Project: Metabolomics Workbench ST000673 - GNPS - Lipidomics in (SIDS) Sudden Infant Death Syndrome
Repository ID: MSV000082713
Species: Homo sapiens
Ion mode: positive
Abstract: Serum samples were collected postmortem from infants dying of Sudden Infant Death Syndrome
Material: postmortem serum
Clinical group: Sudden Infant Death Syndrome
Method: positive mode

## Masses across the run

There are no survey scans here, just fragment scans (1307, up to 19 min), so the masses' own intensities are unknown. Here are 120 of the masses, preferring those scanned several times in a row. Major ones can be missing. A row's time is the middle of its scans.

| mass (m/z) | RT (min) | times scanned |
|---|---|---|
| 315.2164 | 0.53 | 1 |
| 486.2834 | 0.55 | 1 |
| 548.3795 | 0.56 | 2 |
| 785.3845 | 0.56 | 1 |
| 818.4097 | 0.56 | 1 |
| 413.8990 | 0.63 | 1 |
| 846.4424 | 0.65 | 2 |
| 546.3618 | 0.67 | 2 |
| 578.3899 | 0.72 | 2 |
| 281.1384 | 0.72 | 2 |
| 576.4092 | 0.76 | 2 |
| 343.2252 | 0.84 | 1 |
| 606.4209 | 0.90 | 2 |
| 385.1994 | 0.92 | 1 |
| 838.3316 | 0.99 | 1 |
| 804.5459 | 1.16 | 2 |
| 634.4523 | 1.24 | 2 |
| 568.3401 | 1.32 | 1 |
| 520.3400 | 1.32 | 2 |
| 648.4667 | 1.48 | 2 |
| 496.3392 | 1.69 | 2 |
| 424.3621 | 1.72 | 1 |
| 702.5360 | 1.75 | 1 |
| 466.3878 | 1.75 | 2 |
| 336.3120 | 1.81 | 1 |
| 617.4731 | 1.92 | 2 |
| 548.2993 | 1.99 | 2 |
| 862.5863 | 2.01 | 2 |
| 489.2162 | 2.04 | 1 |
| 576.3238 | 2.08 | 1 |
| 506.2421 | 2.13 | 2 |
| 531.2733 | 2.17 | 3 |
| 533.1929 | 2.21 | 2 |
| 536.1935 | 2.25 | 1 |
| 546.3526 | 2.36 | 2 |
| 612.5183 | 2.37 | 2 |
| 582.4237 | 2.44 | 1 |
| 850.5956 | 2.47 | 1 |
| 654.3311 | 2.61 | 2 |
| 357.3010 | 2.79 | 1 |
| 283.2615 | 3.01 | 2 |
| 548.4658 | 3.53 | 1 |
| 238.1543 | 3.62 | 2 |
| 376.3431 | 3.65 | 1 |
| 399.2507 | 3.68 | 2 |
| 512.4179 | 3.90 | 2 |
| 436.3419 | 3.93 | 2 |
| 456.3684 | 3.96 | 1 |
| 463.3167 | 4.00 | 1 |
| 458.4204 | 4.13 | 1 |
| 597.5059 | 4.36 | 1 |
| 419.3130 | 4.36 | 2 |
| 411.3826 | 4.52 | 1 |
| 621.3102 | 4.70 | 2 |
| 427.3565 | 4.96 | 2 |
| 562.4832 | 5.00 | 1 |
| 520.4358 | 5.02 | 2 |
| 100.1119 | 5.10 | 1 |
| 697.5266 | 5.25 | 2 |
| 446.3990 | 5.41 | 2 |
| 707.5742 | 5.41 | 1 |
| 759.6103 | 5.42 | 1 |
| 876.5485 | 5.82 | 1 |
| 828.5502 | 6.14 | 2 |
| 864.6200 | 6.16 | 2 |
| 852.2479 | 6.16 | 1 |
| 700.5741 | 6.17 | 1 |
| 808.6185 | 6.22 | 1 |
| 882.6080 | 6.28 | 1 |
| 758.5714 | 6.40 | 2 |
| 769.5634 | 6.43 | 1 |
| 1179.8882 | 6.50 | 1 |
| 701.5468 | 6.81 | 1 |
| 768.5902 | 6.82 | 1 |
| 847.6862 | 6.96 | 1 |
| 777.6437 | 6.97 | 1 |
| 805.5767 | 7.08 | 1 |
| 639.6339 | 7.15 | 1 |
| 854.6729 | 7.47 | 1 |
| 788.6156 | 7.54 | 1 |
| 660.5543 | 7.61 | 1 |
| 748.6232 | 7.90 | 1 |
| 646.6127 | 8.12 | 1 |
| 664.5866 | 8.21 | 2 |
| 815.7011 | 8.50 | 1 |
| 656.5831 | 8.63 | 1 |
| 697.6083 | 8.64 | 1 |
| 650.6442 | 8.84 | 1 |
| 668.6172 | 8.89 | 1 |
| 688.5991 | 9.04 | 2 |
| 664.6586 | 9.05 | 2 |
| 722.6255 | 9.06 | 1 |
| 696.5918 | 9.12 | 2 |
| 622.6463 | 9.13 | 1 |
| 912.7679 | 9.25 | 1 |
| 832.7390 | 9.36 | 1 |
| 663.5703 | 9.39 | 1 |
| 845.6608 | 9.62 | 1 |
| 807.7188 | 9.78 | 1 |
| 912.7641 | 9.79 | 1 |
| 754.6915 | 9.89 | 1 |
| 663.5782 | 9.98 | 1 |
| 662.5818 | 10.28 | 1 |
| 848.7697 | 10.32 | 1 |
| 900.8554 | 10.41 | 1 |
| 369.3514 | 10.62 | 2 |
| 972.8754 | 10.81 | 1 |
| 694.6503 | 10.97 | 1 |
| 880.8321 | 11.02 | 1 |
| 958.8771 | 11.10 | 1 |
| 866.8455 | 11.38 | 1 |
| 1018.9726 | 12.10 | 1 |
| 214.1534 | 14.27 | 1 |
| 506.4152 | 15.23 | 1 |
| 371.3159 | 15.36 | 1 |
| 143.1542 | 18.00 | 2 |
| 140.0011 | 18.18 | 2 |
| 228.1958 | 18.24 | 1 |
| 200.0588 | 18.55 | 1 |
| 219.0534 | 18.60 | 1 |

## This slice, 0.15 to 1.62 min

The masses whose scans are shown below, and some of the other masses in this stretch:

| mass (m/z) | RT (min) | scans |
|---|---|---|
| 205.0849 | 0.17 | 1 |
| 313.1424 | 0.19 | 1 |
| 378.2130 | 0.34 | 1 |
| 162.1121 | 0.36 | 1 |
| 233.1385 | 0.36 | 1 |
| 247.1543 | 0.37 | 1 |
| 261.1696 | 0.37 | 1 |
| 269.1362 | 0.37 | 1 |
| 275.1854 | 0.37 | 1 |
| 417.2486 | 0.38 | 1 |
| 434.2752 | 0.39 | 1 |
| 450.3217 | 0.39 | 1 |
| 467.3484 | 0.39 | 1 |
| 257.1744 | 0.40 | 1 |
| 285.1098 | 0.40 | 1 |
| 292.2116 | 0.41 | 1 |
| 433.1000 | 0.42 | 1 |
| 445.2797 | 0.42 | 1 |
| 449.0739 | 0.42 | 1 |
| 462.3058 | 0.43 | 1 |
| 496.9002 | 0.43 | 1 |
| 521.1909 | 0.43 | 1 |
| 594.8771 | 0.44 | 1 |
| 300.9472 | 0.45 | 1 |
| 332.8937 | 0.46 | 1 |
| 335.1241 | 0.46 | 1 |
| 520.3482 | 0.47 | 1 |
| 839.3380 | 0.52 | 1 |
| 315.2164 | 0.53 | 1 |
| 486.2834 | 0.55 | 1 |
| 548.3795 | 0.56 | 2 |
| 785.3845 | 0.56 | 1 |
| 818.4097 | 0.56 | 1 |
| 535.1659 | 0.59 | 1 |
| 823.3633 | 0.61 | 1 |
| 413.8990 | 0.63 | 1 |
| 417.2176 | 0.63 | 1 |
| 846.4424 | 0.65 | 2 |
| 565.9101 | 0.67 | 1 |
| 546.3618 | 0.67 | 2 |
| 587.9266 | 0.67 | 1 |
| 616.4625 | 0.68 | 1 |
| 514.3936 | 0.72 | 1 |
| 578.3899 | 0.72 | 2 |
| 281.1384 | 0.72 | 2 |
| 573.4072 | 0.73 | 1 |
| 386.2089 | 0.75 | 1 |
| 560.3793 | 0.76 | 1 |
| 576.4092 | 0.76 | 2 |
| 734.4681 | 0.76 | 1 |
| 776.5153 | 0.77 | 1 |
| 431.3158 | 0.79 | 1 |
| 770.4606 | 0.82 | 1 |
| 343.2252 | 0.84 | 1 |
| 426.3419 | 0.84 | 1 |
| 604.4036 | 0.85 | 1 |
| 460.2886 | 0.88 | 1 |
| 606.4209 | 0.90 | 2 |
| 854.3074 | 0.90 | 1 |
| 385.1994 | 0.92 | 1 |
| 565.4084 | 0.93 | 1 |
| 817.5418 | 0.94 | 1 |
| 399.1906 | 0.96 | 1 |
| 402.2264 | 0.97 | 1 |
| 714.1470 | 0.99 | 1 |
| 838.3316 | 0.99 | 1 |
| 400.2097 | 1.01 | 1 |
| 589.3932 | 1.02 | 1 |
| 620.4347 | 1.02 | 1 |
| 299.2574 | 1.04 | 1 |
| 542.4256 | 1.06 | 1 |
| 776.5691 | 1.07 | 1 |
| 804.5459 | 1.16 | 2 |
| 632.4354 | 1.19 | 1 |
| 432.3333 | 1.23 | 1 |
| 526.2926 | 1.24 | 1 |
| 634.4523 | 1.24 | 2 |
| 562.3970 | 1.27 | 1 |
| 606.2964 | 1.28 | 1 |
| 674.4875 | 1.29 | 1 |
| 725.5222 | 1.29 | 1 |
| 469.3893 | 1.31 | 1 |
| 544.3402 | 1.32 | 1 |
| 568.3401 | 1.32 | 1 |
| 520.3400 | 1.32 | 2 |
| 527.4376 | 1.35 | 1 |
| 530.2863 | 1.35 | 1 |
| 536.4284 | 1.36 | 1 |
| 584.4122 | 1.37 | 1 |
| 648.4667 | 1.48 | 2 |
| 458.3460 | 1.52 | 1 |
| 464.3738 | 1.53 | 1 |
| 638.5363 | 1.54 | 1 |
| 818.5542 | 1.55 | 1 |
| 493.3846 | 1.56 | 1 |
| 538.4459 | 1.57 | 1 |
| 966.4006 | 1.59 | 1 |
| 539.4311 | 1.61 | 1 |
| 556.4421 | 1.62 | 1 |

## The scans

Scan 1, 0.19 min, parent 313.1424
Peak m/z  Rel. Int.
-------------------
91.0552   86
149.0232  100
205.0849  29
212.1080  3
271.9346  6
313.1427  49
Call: [M+H]+ of C19H20O4; probably Benzyl butyl phthalate, CCCCOC(=O)c1ccccc1C(=O)OCc1ccccc1 or a near isomer. Estimated probability 0.81.
Candidates for C19H20O4 [M+H]+, with the chance of each:
- Benzyl butyl phthalate, CCCCOC(=O)c1ccccc1C(=O)OCc1ccccc1 0.45
- something else 0.55
Annotated peaks:
- 91.0552 = C7H7+
- 149.0232 = C8H5O3+ (C11H16O lost)
- 205.0849 = C12H13O3+ (C7H8O lost)
- 313.1427 = C19H21O4+ (precursor)

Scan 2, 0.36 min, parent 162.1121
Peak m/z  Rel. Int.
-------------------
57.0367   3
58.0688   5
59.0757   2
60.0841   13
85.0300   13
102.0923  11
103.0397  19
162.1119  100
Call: Ion formula C7H16NO3+; adduct and structure open. This scan alone may not settle the call.

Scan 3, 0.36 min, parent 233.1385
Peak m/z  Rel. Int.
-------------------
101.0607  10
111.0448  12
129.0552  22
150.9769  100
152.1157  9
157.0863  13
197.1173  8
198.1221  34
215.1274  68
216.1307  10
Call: Best ion formula, uncertain: C11H21O5+. The call may need more than this one scan.

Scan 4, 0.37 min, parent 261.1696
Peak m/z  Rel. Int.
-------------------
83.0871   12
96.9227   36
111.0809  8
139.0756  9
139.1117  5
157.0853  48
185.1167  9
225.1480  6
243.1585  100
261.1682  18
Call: Best ion formula, uncertain: C13H25O5+. Estimated probability 0.54.
Candidates for C13H24O5 [M+H]+, with the chance of each:
- 8-(5-hydroxypentoxy)-8-oxooctanoic acid, O=C(O)CCCCCCC(=O)OCCCCCO 0.20
- CC(C)(CO)COC(=O)CC(C(=O)O)C(C)(C)C 0.03
- something else 0.77
Annotated peaks:
- 111.0809 = C7H11O+ (C6H14O4 lost)
- 139.0756 = C8H11O2+
- 139.1117 = C9H15O+ (C4H10O4 lost)
- 157.0853 = C8H13O3+ (C5H12O2 lost)
- 185.1167 = C10H17O3+ (C3H8O2 lost)
- 225.1480 = C13H21O3+ (2 H2O lost)
- 243.1585 = C13H23O4+ (H2O lost)
- 261.1682 = C13H25O5+ (precursor)

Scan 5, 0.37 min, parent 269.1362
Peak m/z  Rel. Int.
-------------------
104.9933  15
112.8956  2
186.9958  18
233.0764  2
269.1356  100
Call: Ion formula C12H22NaO5+; adduct and structure open. This ion alone may not settle the call.

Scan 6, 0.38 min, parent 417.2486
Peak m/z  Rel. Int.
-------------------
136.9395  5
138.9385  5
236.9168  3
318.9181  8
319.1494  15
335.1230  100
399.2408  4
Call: Ion formula C21H37O8+; adduct and structure open. This ion alone may not settle the call. Much of the strong signal is not assigned to this ion.

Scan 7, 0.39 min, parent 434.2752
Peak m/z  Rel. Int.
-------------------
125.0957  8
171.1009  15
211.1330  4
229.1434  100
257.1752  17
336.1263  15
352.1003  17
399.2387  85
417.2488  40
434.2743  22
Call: Likely formula C21H36O8 ([M+NH4]+, ion C21H40NO8+). Estimated probability 0.98.
Candidates for C21H36O8 [M+NH4]+, with the chance of each:
- 9-[2-(8-carboxyoctanoyloxy)propoxy]-9-oxononanoic acid, CC(COC(=O)CCCCCCCC(=O)O)OC(=O)CCCCCCCC(=O)O 0.07
- CC(C)(COC(=O)CCCCCCCC(=O)O)COC(=O)CCCCCC(=O)O (in silico) 0.05
- something else 0.88
Annotated peaks:
- 125.0957 = C8H13O+
- 171.1009 = C9H15O3+
- 211.1330 = C12H19O3+
- 229.1434 = C12H21O4+
- 257.1752 = C14H25O4+ (C7H15NO4 lost)
- 399.2387 = C21H35O7+ (H2O + NH3 lost)
- 417.2488 = C21H37O8+ (NH3 lost)
- 434.2743 = C21H40NO8+ (precursor)

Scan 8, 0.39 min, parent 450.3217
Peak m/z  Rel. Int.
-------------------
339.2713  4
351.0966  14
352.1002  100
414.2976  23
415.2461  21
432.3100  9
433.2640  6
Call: Ion formula C26H44NO5+; adduct and structure open. This scan alone may not settle the call. Much of the strong signal is not assigned to this ion.

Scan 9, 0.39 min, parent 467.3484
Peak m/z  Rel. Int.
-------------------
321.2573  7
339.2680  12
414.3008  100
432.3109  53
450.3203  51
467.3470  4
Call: Tentative: Glycoursodeoxycholic acid (C26H43NO5, [M+NH4]+), C12C(O)CC3CC(O)CCC3(C)C1CCC1(C)C(C(C)CCC(=O)NCC(=O)O)CCC21, or a close isomer.
Annotated peaks:
- 321.2573 = C24H33+
- 339.2680 = C24H35O+
- 414.3008 = C26H40NO3+ (2 H2O + NH3 lost)
- 432.3109 = C26H42NO4+ (H2O + NH3 lost)
- 450.3203 = C26H44NO5+ (NH3 lost)
- 467.3470 = C26H47N2O5+ (precursor)

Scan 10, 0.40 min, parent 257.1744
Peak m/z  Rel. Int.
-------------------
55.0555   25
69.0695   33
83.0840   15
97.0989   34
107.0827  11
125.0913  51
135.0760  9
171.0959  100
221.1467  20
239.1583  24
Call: By mass alone: 69.0695 C5H9+.

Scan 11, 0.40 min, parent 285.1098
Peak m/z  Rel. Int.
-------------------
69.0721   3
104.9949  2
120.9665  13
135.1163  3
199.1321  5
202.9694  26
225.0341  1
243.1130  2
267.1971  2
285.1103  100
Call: Ion formula C12H22KO5+; adduct and structure open. This ion alone may not settle the call.

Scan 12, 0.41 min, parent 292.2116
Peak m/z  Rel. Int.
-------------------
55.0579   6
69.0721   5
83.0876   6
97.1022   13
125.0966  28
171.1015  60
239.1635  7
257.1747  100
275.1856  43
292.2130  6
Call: Tentatively neopentyl glycol azelate, CC(C)(CO)COC(=O)CCCCCCCC(=O)O (C14H26O5, [M+NH4]+). Estimated probability 0.52.
Candidates for C14H26O5 [M+NH4]+, with the chance of each:
- neopentyl glycol azelate, CC(C)(CO)COC(=O)CCCCCCCC(=O)O 0.52
- 9-(5-hydroxypentoxy)-9-oxononanoic acid, O=C(O)CCCCCCCC(=O)OCCCCCO 0.04
- something else 0.44
Annotated peaks:
- 97.1022 = C7H13+ (C7H17NO5 lost)
- 125.0966 = C8H13O+
- 239.1635 = C14H23O3+ (2 H2O + NH3 lost)
- 257.1747 = C14H25O4+ (H2O + NH3 lost)
- 275.1856 = C14H27O5+ (NH3 lost)
- 292.2130 = C14H30NO5+ (precursor)

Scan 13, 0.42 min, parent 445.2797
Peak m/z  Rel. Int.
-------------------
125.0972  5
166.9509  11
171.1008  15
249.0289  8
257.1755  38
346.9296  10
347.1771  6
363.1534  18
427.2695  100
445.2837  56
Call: Ranked ion formulas (unconfirmed): C23H41O8+, score 0.79; C24H37N4O4+, score 0.12. The first would be C23H40O8 as [M+H]+. Under C23H41O8+: peaks explained: 427.2695 C23H39O7+, 257.1755 C14H25O4+, 171.1008 C9H15O3+. Neutral losses: H2O to 427.2695.

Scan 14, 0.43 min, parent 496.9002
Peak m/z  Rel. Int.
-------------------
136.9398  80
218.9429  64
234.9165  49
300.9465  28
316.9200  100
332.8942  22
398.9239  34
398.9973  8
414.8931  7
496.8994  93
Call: Reads as inorganic or metal-containing ion. Estimated probability 0.80.

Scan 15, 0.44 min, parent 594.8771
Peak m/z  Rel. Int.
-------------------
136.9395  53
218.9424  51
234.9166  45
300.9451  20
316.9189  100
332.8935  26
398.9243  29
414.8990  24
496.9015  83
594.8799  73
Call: Reads as inorganic or metal-containing ion. Estimated probability 0.80.

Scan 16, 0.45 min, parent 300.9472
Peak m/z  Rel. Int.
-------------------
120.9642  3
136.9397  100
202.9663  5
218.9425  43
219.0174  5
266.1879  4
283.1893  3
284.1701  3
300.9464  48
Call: Reads as inorganic or metal-containing ion. Estimated probability 0.80.

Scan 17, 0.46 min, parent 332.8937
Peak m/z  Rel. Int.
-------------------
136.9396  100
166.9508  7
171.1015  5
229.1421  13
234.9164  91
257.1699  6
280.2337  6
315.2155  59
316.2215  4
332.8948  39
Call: Reads as inorganic or metal-containing ion. Estimated probability 0.80.

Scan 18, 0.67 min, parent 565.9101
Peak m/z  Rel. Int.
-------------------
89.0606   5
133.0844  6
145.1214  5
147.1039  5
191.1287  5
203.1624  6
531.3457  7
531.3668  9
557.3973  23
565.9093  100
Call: By mass alone: 89.0606 C4H9O2+.

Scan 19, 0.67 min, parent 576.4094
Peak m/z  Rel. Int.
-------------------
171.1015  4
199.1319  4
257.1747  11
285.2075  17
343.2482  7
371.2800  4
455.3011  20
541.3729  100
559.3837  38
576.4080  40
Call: Neutral losses: NH3 to 559.3837, H2O + NH3 to 541.3729.

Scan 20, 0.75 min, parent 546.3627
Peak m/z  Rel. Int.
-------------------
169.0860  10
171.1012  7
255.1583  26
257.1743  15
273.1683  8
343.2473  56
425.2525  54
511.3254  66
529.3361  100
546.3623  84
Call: Neutral losses: NH3 to 529.3361, H2O + NH3 to 511.3254.

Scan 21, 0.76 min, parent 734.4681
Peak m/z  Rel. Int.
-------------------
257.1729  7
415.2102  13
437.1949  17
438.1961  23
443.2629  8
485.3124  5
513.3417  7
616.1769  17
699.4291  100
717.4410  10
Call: Neutral losses: NH3 to 717.4410, H2O + NH3 to 699.4291.

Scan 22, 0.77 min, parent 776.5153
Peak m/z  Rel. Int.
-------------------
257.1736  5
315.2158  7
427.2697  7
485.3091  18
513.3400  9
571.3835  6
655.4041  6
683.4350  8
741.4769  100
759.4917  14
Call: Neutral losses: NH3 to 759.4917, H2O + NH3 to 741.4769.

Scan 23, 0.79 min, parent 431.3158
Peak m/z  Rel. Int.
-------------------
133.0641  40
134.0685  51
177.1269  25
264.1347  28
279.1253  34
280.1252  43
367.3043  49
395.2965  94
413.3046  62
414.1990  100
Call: Neutral losses: H2O to 413.3046, 2 H2O to 395.2965.

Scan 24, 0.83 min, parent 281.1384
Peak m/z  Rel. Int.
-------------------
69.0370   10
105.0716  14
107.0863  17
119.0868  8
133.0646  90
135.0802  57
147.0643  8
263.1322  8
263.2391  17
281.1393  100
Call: Best ion formula, uncertain: C15H21O5+. This ion alone may not settle the call. Estimated probability 0.51.
Annotated peaks:
- 107.0863 = C8H11+ (C7H10O5 lost)
- 133.0646 = C9H9O+ (C6H12O4 lost)
- 135.0802 = C9H11O+ (C6H10O4 lost)
- 281.1393 = C15H21O5+ (precursor)

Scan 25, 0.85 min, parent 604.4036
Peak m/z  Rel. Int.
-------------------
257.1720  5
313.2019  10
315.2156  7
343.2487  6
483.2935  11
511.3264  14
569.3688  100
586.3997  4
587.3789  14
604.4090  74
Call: Neutral losses: NH3 to 587.3789, H2O + NH3 to 569.3688.

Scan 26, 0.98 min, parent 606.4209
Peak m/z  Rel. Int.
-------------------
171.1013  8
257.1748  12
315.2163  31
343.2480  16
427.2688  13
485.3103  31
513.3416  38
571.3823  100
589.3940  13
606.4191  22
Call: Likely formula C31H56O10 ([M+NH4]+, ion C31H60NO10+). Estimated probability 0.74.
Annotated peaks:
- 171.1013 = C9H15O3+
- 257.1748 = C14H25O4+
- 315.2163 = C17H31O5+
- 343.2480 = C19H35O5+
- 513.3416 = C28H49O8+
- 571.3823 = C31H55O9+ (H2O + NH3 lost)
- 589.3940 = C31H57O10+ (NH3 lost)
- 606.4191 = C31H60NO10+ (precursor)

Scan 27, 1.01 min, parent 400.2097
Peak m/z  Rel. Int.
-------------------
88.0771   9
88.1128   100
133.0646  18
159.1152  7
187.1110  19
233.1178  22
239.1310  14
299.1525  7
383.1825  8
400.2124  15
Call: Best ion formula, uncertain: C23H30NO5+. Estimated probability 0.72.
Annotated peaks:
- 133.0646 = C9H9O+
- 187.1110 = C13H15O+
- 233.1178 = C14H17O3+ (C9H13NO2 lost)
- 239.1310 = C16H17NO+•
- 400.2124 = C23H30NO5+ (precursor)

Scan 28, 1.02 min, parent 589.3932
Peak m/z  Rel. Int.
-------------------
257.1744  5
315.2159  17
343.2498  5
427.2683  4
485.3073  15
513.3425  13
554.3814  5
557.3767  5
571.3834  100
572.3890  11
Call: Best ion formula, uncertain: C31H57O10+. This ion alone may not settle the call. Estimated probability 0.72.
Annotated peaks:
- 257.1744 = C14H25O4+
- 315.2159 = C17H31O5+
- 343.2498 = C19H35O5+
- 427.2683 = C23H39O7+ (C8H18O3 lost)
- 513.3425 = C28H49O8+ (C3H8O2 lost)
- 571.3834 = C31H55O9+ (H2O lost)

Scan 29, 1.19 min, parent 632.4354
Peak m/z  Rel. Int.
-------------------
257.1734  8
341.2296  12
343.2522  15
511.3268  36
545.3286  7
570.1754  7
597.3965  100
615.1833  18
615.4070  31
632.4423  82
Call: Neutral losses: NH3 to 615.4070, H2O + NH3 to 597.3965.

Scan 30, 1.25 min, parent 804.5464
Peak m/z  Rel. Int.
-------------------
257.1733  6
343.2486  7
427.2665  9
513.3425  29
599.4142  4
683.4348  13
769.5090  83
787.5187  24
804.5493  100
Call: Neutral losses: NH3 to 787.5187, H2O + NH3 to 769.5090.

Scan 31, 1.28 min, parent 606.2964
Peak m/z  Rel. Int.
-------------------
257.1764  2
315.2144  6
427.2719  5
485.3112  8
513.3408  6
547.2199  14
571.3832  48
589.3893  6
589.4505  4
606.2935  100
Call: Ion formula C30H50KNO7P+; adduct and structure open. This ion alone may not settle the call.

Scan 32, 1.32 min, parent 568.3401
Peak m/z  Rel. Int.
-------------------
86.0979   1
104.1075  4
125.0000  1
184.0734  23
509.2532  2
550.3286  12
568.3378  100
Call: Level 3: LPC 22:6 | C30H50NO7P | [M+H]+.
Annotated peaks:
- 104.1075 = C5H14NO+
- 125.0000 = C2H6O4P+
- 184.0734 = C5H15NO4P+
- 550.3286 = C30H49NO6P+ (H2O lost)
- 568.3378 = C30H51NO7P+ (precursor)

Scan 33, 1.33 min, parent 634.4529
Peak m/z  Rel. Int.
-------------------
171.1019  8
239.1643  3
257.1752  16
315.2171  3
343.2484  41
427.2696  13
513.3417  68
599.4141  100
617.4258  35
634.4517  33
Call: Likely formula C33H60O10 ([M+NH4]+, ion C33H64NO10+). Estimated probability 0.73.
Candidates for C33H60O10 [M+NH4]+, with the chance of each:
- CC(C)(CO)COC(=O)CCCCCCCC(=O)OCC(C)(C)COC(=O)CCCCCCCC(=O)OCC(C)(C)CO (in silico) 0.17
- something else 0.83
Annotated peaks:
- 171.1019 = C9H15O3+
- 257.1752 = C14H25O4+
- 343.2484 = C19H35O5+
- 599.4141 = C33H59O9+ (H2O + NH3 lost)
- 617.4258 = C33H61O10+ (NH3 lost)
- 634.4517 = C33H64NO10+ (precursor)

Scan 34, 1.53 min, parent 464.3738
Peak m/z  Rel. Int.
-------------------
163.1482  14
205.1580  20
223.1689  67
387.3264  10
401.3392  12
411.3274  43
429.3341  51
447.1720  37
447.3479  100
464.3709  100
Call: Best ion formula, uncertain: C28H50NO4+. Estimated probability 0.81.
Annotated peaks:
- 163.1482 = C12H19+
- 205.1580 = C14H21O+
- 223.1689 = C14H23O2+
- 387.3264 = C26H43O2+ (C2H7NO2 lost)
- 411.3274 = C28H43O2+ (2 H2O + NH3 lost)
- 429.3341 = C28H45O3+ (H2O + NH3 lost)
- 447.3479 = C28H47O4+ (NH3 lost)
- 464.3709 = C28H50NO4+ (precursor)

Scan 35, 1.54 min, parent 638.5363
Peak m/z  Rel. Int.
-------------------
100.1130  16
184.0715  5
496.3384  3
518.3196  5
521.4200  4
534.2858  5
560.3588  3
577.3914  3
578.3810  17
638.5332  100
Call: By mass alone: 100.1130 C6H14N+.

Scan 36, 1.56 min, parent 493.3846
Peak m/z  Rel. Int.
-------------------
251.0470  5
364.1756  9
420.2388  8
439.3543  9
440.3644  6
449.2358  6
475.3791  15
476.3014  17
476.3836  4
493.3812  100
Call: Neutral losses: 3 H2O to 439.3543.

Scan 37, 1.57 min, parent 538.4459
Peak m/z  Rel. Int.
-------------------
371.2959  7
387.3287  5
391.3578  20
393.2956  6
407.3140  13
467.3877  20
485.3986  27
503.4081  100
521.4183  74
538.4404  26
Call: Likely formula C32H56O5 ([M+NH4]+, ion C32H60NO5+). Estimated probability 0.96.
Annotated peaks:
- 391.3578 = C26H47O2+ (C6H13NO3 lost)
- 407.3140 = C25H43O4+ (C7H17NO lost)
- 467.3877 = C32H51O2+
- 485.3986 = C32H53O3+ (2 H2O + NH3 lost)
- 503.4081 = C32H55O4+ (H2O + NH3 lost)
- 521.4183 = C32H57O5+ (NH3 lost)

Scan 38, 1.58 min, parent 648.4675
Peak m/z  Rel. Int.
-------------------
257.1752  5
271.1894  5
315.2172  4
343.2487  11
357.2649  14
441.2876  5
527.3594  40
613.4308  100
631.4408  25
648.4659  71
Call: Neutral losses: NH3 to 631.4408, H2O + NH3 to 613.4308.

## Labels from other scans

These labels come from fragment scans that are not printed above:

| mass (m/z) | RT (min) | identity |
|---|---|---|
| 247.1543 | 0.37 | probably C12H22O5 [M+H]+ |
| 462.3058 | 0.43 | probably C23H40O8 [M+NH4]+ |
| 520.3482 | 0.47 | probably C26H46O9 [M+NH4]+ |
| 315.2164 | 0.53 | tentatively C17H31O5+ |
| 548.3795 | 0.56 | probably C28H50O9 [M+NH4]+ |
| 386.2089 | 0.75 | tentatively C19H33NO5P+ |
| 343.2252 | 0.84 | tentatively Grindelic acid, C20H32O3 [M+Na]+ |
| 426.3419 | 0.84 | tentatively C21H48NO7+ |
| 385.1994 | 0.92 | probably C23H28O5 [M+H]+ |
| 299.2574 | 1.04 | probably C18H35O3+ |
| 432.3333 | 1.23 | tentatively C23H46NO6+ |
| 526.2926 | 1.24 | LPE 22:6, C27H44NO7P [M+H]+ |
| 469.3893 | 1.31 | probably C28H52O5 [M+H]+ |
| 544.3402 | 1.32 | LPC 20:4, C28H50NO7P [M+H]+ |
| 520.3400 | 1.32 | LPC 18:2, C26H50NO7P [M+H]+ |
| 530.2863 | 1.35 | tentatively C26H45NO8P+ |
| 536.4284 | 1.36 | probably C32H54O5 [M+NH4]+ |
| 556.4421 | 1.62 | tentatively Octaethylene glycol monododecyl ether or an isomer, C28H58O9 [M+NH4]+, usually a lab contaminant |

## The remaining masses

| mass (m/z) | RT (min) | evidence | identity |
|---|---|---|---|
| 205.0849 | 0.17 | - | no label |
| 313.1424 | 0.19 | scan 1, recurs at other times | likely Benzyl butyl phthalate or an isomer, C19H20O4 [M+H]+, usually a lab contaminant (perhaps background, or a peak's tail) |
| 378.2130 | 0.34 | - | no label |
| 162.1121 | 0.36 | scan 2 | probably C7H16NO3+ |
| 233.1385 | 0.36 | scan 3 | tentatively C11H21O5+ |
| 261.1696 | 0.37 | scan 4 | tentatively C13H25O5+ |
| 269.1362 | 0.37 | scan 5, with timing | probably [M+Na]+ of the molecule that gives 247.1543 (C12H22O5) |
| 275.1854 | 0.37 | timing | probably [M+H]+ of the molecule that gives 292.2116 (tentatively neopentyl glycol azelate), usually a lab contaminant |
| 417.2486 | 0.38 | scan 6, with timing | probably [M+H]+ of the molecule that gives 434.2752 (C21H36O8) |
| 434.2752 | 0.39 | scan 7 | probably C21H36O8 [M+NH4]+ |
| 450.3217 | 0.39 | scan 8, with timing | probably [M+H]+ of the molecule that gives 467.3484 (tentatively Glycoursodeoxycholic acid or an isomer) |
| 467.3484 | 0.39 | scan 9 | tentatively Glycoursodeoxycholic acid or an isomer, C26H43NO5 [M+NH4]+ |
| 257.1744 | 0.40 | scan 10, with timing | probably [M+H-H2O]+ of the molecule that gives 292.2116 (tentatively neopentyl glycol azelate), usually a lab contaminant |
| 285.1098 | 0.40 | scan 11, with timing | probably [M+K]+ of the molecule that gives 247.1543 (C12H22O5) |
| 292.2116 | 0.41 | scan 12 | tentatively neopentyl glycol azelate, C14H26O5 [M+NH4]+, usually a lab contaminant |
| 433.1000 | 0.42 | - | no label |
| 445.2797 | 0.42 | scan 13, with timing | probably [M+H]+ of the molecule that gives 462.3058 (C23H40O8) |
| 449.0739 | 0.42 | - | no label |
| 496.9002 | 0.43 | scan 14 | probably an inorganic or metal-containing ion |
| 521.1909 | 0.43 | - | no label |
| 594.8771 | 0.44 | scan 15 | probably an inorganic or metal-containing ion |
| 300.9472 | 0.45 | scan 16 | probably an inorganic or metal-containing ion |
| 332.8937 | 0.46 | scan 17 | probably an inorganic or metal-containing ion |
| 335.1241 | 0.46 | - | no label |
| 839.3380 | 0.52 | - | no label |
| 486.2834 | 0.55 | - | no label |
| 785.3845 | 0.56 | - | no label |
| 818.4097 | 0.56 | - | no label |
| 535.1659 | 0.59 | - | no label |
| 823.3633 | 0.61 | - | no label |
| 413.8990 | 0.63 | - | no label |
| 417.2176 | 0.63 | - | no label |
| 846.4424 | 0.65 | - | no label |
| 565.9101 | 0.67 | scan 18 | no label |
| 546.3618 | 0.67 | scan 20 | no label |
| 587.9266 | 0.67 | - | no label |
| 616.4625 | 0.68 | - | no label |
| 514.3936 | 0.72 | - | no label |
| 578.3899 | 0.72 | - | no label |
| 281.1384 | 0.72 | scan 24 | tentatively C15H21O5+ |
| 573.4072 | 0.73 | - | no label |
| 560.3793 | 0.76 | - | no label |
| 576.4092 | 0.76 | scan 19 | no label |
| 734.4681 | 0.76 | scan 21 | no label |
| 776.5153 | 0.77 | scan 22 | no label |
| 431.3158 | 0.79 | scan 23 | no label |
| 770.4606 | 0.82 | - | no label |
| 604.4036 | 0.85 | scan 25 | no label |
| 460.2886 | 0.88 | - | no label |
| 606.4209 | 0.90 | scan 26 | probably C31H56O10 [M+NH4]+ |
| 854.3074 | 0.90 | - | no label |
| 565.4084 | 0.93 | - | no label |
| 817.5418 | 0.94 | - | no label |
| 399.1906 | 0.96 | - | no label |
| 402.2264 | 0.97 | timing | probably [M+NH4]+ of the molecule that gives 385.1994 (C23H28O5) |
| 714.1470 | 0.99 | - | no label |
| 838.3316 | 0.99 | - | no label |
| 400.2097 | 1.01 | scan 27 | tentatively C23H30NO5+ |
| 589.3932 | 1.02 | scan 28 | tentatively C31H57O10+ |
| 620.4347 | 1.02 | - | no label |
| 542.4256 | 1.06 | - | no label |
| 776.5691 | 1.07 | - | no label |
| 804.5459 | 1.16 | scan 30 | no label |
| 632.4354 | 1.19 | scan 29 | no label |
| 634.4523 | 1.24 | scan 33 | probably C33H60O10 [M+NH4]+ |
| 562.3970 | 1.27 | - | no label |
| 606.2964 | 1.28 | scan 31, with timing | probably [M+K]+ of the molecule that gives 568.3401 (LPC 22:6) |
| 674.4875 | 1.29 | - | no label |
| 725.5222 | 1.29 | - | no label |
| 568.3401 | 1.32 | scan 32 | LPC 22:6, C30H50NO7P [M+H]+ |
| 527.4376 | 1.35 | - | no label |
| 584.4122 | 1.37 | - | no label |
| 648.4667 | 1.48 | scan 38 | no label |
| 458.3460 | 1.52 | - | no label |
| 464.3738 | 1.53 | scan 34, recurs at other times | tentatively C28H50NO4+ (perhaps background, or a peak's tail) |
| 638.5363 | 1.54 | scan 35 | no label |
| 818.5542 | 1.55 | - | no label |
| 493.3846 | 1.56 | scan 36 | no label |
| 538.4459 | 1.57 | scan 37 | probably C32H56O5 [M+NH4]+ |
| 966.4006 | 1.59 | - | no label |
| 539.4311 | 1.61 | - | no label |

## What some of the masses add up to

- At 0.37 min, 3 masses probably come from one molecule, C12H22O5: 247.1543 [M+H]+, 269.1362 [M+Na]+ and 285.1098 [M+K]+.
- At 0.39 min, 2 masses probably come from one molecule, C21H36O8: 434.2752 [M+NH4]+ and 417.2486 [M+H]+.
- At 0.39 min, 2 masses probably come from one molecule, tentatively Glycoursodeoxycholic acid or an isomer (C26H43NO5): 467.3484 [M+NH4]+ and 450.3217 [M+H]+.
- At 0.41 min, 3 masses probably come from one molecule, tentatively neopentyl glycol azelate (C14H26O5), usually a lab contaminant: 292.2116 [M+NH4]+, 275.1854 [M+H]+ and 257.1744 [M+H-H2O]+.
- At 0.43 min, 2 masses probably come from one molecule, C23H40O8: 462.3058 [M+NH4]+ and 445.2797 [M+H]+.
- At 0.92 min, 2 masses probably come from one molecule, C23H28O5: 385.1994 [M+H]+ and 402.2264 [M+NH4]+.
- At 1.32 min, 2 masses probably come from one molecule, LPC 22:6 (C30H50NO7P): 568.3401 [M+H]+ and 606.2964 [M+K]+.